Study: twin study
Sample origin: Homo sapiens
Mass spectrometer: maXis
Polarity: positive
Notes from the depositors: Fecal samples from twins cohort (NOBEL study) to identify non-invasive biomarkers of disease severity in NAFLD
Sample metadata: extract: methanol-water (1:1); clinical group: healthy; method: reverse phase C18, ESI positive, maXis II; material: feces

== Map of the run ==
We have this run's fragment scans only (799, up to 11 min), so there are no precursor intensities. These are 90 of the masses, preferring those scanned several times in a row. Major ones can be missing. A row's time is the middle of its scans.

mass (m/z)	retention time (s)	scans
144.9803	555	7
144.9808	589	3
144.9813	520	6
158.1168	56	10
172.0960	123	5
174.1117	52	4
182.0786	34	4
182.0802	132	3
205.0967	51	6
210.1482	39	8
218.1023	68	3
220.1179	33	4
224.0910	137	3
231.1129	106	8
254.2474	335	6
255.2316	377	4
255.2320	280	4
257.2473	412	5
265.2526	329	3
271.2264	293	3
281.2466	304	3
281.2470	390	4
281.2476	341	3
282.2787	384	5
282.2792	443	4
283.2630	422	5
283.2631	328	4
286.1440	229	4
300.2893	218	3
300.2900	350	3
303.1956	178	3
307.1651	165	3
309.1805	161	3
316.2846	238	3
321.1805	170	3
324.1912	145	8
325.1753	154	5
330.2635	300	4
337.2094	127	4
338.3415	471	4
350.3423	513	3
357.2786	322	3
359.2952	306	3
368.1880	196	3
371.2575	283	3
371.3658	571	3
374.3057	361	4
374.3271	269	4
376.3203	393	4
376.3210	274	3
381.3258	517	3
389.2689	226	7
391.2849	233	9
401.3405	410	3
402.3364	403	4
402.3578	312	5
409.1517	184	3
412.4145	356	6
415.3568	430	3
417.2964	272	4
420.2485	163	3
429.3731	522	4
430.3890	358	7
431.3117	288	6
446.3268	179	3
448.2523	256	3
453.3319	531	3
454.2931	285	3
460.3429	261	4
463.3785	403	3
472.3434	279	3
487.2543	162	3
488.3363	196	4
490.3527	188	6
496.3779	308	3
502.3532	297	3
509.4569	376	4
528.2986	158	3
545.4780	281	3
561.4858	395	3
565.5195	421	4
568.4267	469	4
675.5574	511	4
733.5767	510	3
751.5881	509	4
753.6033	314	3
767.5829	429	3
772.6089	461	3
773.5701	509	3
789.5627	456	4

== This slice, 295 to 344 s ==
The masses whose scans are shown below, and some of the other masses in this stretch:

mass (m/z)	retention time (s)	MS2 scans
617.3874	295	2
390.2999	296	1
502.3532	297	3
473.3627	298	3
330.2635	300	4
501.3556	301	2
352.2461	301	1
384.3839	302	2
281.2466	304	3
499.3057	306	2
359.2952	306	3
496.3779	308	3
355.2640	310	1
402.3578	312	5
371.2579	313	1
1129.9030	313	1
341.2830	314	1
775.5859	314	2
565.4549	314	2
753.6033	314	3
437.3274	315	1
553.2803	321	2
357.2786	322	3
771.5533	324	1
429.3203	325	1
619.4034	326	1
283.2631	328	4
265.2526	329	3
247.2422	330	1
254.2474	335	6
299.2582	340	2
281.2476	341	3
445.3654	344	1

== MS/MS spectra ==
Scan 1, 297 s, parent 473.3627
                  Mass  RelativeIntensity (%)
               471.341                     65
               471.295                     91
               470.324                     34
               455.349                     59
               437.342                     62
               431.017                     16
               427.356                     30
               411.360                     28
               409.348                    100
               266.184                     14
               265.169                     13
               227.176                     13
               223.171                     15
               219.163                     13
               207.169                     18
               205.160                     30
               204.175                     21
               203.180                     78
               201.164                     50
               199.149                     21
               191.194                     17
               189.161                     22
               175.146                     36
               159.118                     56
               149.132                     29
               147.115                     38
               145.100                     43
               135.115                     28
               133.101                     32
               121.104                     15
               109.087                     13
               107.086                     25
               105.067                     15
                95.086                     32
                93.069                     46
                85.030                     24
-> The ion is C30H49O4+.

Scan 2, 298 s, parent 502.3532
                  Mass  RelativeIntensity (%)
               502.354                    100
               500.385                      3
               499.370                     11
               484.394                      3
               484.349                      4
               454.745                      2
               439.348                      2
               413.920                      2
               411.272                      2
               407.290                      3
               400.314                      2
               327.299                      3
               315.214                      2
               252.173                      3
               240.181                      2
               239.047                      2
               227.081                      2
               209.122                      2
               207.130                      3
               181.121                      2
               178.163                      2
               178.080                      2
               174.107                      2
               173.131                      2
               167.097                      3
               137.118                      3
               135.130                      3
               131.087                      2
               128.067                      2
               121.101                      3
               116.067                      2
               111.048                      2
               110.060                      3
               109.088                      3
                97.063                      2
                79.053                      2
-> Small ions: 173.131 C13H17+, 121.101 C9H13+, 110.060 C6H8NO+, 79.053 C6H7+.

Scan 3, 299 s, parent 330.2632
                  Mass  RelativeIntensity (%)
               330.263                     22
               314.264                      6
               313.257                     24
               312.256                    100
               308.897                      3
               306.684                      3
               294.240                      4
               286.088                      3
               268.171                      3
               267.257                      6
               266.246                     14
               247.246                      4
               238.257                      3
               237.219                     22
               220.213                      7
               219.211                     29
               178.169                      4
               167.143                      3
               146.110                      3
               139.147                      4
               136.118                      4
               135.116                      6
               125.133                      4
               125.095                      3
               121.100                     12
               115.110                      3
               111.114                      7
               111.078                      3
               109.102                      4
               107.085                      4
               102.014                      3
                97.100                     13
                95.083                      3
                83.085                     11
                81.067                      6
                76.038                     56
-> The ion is C18H36NO4+. This scan alone may not settle the call.

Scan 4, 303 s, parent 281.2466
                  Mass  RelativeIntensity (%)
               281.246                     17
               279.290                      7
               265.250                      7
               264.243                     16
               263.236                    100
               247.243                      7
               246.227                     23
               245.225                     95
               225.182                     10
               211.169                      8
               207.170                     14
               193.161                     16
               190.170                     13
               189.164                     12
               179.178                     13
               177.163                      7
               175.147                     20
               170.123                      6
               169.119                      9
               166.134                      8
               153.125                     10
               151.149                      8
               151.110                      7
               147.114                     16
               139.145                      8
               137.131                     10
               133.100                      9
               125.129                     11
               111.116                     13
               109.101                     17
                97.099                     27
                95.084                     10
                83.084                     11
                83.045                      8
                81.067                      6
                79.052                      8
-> The ion is C18H33O2+. This scan alone may not settle the call.
Assigned peaks: m/z 83.084 C6H11+ | m/z 95.084 C7H11+ | m/z 109.101 C8H13+ | m/z 111.116 C8H15+ | m/z 133.100 C10H13+ | m/z 177.163 C13H21+ | m/z 179.178 C13H23+ | m/z 211.169 C13H23O2+ loss of C5H10 | m/z 245.225 C18H29+ loss of 2 H2O | m/z 263.236 C18H31O+ loss of H2O | m/z 281.246 C18H33O2+ (precursor)

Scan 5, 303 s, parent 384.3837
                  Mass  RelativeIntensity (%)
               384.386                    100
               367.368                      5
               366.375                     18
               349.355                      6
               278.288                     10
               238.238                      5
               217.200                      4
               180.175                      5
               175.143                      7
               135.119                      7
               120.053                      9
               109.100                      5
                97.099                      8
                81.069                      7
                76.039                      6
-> Small ions: 109.100 C8H13+, 81.069 C6H9+, 76.039 C2H6NO2+.

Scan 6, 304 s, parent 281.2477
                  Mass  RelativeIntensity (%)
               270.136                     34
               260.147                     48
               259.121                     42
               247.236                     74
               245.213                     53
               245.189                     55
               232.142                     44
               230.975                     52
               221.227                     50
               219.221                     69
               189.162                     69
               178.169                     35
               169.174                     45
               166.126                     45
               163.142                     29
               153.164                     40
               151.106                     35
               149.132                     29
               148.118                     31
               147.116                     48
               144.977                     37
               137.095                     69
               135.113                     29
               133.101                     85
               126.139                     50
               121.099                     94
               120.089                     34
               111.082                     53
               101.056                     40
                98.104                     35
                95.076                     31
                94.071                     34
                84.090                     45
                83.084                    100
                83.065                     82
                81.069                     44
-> Tentative composition C18H33O2+.

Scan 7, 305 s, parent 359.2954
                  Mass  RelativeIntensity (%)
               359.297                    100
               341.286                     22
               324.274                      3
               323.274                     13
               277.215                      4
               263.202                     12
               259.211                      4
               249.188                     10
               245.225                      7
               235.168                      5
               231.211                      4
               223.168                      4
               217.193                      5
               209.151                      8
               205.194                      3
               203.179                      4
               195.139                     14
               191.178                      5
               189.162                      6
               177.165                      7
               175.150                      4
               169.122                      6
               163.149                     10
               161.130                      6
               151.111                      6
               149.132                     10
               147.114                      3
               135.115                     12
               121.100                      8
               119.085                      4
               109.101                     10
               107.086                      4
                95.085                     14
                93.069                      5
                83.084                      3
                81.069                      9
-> Neutral losses: 2 H2O to 323.274. Small ions: 169.122 C10H17O2+, 151.111 C10H15O+, 149.132 C11H17+, 121.100 C9H13+, 119.085 C9H11+, 109.101 C8H13+, 95.085 C7H11+, 93.069 C7H9+, 81.069 C6H9+.

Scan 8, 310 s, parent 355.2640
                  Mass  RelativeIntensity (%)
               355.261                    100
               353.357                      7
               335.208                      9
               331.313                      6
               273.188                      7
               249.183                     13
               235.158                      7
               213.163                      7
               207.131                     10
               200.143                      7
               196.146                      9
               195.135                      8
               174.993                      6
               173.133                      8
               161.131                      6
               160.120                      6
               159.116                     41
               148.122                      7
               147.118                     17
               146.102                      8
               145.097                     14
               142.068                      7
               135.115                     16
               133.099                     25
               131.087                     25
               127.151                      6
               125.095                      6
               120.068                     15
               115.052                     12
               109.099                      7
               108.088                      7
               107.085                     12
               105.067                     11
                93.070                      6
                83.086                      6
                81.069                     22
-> Tentative composition C24H35O2+. This scan alone may not settle the call.

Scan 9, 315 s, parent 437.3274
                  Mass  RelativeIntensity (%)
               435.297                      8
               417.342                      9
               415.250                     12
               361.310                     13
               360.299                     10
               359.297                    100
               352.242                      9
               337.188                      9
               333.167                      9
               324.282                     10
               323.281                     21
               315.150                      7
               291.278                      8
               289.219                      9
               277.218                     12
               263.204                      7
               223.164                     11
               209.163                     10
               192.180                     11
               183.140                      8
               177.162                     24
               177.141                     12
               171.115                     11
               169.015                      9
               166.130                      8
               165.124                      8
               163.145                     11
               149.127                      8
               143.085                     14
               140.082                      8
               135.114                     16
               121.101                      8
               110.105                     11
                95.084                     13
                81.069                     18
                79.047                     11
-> Tentative composition C26H45O5+. This scan alone may not settle the call.

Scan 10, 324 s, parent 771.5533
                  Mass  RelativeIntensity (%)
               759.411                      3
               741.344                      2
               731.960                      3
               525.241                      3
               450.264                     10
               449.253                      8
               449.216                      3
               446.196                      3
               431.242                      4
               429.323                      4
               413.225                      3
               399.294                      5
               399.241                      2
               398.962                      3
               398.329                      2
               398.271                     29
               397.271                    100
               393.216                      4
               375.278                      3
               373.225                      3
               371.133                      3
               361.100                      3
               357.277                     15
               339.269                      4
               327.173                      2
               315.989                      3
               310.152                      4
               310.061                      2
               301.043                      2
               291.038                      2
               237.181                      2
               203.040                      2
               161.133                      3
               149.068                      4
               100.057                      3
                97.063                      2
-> Tentative composition C48H76NaO6+. This ion alone may not settle the call.
Assigned peaks: m/z 357.277 C24H37O2+ | m/z 397.271 C26H37O3+

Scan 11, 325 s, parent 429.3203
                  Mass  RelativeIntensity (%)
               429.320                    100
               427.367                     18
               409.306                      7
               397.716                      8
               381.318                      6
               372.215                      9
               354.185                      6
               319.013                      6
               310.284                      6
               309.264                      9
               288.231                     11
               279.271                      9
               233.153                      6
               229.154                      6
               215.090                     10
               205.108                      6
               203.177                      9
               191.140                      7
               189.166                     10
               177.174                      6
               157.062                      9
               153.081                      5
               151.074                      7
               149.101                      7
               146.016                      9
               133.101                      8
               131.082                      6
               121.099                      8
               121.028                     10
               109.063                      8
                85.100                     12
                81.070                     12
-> Tentative composition C24H45O6+. This scan alone may not settle the call.

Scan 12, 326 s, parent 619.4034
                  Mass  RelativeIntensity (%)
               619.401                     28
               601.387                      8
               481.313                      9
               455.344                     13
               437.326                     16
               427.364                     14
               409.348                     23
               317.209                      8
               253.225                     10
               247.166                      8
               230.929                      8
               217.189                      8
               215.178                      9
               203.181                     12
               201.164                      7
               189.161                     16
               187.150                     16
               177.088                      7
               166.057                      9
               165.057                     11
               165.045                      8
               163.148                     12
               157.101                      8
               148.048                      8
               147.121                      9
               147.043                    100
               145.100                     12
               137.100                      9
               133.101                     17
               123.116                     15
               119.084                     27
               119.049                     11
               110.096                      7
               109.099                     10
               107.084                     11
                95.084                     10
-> Small ions: 145.100 C11H13+, 133.101 C10H13+, 123.116 C9H15+, 119.084 C9H11+, 110.096 C7H12N+.

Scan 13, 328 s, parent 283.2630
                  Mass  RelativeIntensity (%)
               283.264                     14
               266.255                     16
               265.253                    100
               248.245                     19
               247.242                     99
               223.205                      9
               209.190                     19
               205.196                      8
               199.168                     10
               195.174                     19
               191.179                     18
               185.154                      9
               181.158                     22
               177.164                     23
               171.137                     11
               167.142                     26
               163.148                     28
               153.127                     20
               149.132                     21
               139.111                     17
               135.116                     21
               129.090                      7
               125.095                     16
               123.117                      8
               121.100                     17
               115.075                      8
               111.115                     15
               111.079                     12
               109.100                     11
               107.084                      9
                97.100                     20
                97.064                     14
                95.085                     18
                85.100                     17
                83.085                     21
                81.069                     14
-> The ion is C18H35O2+.
Assigned peaks: m/z 81.069 C6H9+ | m/z 83.085 C6H11+ | m/z 85.100 C6H13+ | m/z 95.085 C7H11+ | m/z 97.064 C6H9O+ | m/z 97.100 C7H13+ | m/z 107.084 C8H11+ | m/z 109.100 C8H13+ | m/z 111.079 C7H11O+ | m/z 115.075 C6H11O2+ | m/z 121.100 C9H13+ | m/z 123.117 C9H15+ | m/z 125.095 C8H13O+ | m/z 129.090 C7H13O2+ | m/z 135.116 C10H15+ | m/z 139.111 C9H15O+ | m/z 149.132 C11H17+ | m/z 153.127 C10H17O+ | m/z 167.142 C11H19O+ | m/z 171.137 C10H19O2+ | m/z 181.158 C12H21O+ | m/z 199.168 C12H23O2+ loss of C6H12 | m/z 209.190 C14H25O+ loss of C4H10O | m/z 223.205 C15H27O+ loss of C3H8O | m/z 247.242 C18H31+ loss of 2 H2O | m/z 283.264 C18H35O2+ (precursor)

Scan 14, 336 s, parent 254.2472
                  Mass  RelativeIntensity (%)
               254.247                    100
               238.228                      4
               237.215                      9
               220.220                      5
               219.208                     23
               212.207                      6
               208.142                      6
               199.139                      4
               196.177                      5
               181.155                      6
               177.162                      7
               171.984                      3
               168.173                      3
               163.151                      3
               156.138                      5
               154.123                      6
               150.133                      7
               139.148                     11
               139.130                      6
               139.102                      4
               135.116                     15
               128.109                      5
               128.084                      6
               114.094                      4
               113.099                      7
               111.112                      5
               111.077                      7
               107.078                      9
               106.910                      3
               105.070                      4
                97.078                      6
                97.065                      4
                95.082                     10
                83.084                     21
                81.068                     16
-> Tentative composition C16H32NO+.

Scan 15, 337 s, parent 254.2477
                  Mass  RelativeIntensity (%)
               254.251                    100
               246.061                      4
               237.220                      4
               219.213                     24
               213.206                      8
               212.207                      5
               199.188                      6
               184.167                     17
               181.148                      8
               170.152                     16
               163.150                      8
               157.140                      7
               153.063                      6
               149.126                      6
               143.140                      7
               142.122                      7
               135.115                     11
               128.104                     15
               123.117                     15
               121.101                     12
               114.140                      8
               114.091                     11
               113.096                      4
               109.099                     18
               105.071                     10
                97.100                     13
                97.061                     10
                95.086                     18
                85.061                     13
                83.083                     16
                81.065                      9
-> Neutral losses: NH3 to 237.220. Small ions: 142.122 C8H16NO+, 123.117 C9H15+, 114.091 C6H12NO+, 113.096 C7H13O+, 95.086 C7H11+.

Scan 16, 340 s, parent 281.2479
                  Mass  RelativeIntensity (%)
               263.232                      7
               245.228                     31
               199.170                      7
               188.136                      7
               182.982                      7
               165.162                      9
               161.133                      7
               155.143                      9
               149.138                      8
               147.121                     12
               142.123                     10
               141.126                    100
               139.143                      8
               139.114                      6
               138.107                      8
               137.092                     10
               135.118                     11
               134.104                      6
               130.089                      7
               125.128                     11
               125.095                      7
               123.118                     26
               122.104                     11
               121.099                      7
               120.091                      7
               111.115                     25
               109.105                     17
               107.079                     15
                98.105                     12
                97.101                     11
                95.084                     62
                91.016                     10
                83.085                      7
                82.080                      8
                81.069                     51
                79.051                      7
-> Tentative composition C18H33O2+.
Assigned peaks: m/z 81.069 C6H9+ | m/z 83.085 C6H11+ | m/z 95.084 C7H11+ | m/z 97.101 C7H13+ | m/z 111.115 C8H15+ | m/z 125.095 C8H13O+ | m/z 141.126 C9H17O+ | m/z 155.143 C10H19O+

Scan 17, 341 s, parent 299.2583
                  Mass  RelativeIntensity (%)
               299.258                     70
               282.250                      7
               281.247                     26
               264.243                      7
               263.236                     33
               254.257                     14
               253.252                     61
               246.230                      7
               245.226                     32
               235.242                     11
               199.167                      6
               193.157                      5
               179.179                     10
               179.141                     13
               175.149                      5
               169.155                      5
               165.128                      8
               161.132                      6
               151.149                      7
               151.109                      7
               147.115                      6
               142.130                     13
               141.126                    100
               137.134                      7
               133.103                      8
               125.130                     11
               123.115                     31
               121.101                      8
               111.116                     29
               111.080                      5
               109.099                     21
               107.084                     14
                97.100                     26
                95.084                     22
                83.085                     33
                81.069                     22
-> Likely formula C18H34O3 ([M+H]+, ion C18H35O3+).
Ranked candidates for C18H34O3 [M+H]+: 0.26 10-Oxooctadecanoic acid, CCCCCCCCC(=O)CCCCCCCCC(=O)O | 0.05 FA 18:1+1O, CCCCCCCCC1OC1CCCCCCCC(=O)O | 0.69 none of these
Assigned peaks: m/z 81.069 C6H9+ | m/z 83.085 C6H11+ | m/z 95.084 C7H11+ | m/z 107.084 C8H11+ | m/z 111.080 C7H11O+ | m/z 111.116 C8H15+ | m/z 121.101 C9H13+ | m/z 141.126 C9H17O+ | m/z 161.132 C12H17+ | m/z 179.179 C13H23+ | m/z 199.167 C12H23O2+ | m/z 235.242 C17H31+ loss of CH2O2 + H2O | m/z 245.226 C18H29+ loss of 3 H2O | m/z 253.252 C17H33O+ loss of CH2O2 | m/z 263.236 C18H31O+ loss of 2 H2O | m/z 299.258 C18H35O3+ (precursor)

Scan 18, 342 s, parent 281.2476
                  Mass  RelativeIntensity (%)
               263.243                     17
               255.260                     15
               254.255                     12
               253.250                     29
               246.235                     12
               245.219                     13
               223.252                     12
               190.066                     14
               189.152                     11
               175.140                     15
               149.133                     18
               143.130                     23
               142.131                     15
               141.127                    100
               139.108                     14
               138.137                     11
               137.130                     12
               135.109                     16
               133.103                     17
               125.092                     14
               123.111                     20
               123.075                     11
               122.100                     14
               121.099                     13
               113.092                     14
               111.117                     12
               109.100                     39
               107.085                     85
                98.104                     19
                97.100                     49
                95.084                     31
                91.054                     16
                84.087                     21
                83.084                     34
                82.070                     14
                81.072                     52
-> Elutes with scan 17, and together they fit one molecule, C18H34O3, as [M+H]+ there and [M+H-H2O]+ here. That would make the ion C18H33O2+.

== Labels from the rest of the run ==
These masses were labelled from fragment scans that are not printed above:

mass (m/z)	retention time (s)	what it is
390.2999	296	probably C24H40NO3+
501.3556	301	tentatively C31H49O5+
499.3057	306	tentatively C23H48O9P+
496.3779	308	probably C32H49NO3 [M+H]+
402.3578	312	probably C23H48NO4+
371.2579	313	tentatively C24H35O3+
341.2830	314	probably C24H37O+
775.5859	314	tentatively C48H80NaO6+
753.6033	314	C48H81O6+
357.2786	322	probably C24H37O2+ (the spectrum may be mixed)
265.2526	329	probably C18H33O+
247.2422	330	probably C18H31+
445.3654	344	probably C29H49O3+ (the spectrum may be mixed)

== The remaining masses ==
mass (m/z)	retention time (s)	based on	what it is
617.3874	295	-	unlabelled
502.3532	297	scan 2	unlabelled
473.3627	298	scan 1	probably C30H49O4+
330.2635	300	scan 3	probably C18H36NO4+
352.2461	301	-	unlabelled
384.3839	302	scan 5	unlabelled
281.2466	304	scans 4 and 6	probably C18H33O2+
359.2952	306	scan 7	unlabelled
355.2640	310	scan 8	tentatively C24H35O2+
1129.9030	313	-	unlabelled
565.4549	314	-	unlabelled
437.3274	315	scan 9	tentatively C26H45O5+
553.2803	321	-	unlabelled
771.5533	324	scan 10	tentatively C48H76NaO6+
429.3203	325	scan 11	tentatively C24H45O6+
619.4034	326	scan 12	unlabelled
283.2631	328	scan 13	C18H35O2+
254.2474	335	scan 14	tentatively C16H32NO+
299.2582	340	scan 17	probably C18H34O3 [M+H]+
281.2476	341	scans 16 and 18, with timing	probably [M+H-H2O]+ of the molecule that gives 299.2582 (C18H34O3)

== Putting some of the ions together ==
- At 340 s, 2 masses probably come from one molecule, C18H34O3: 299.2582 [M+H]+ and 281.2476 [M+H-H2O]+.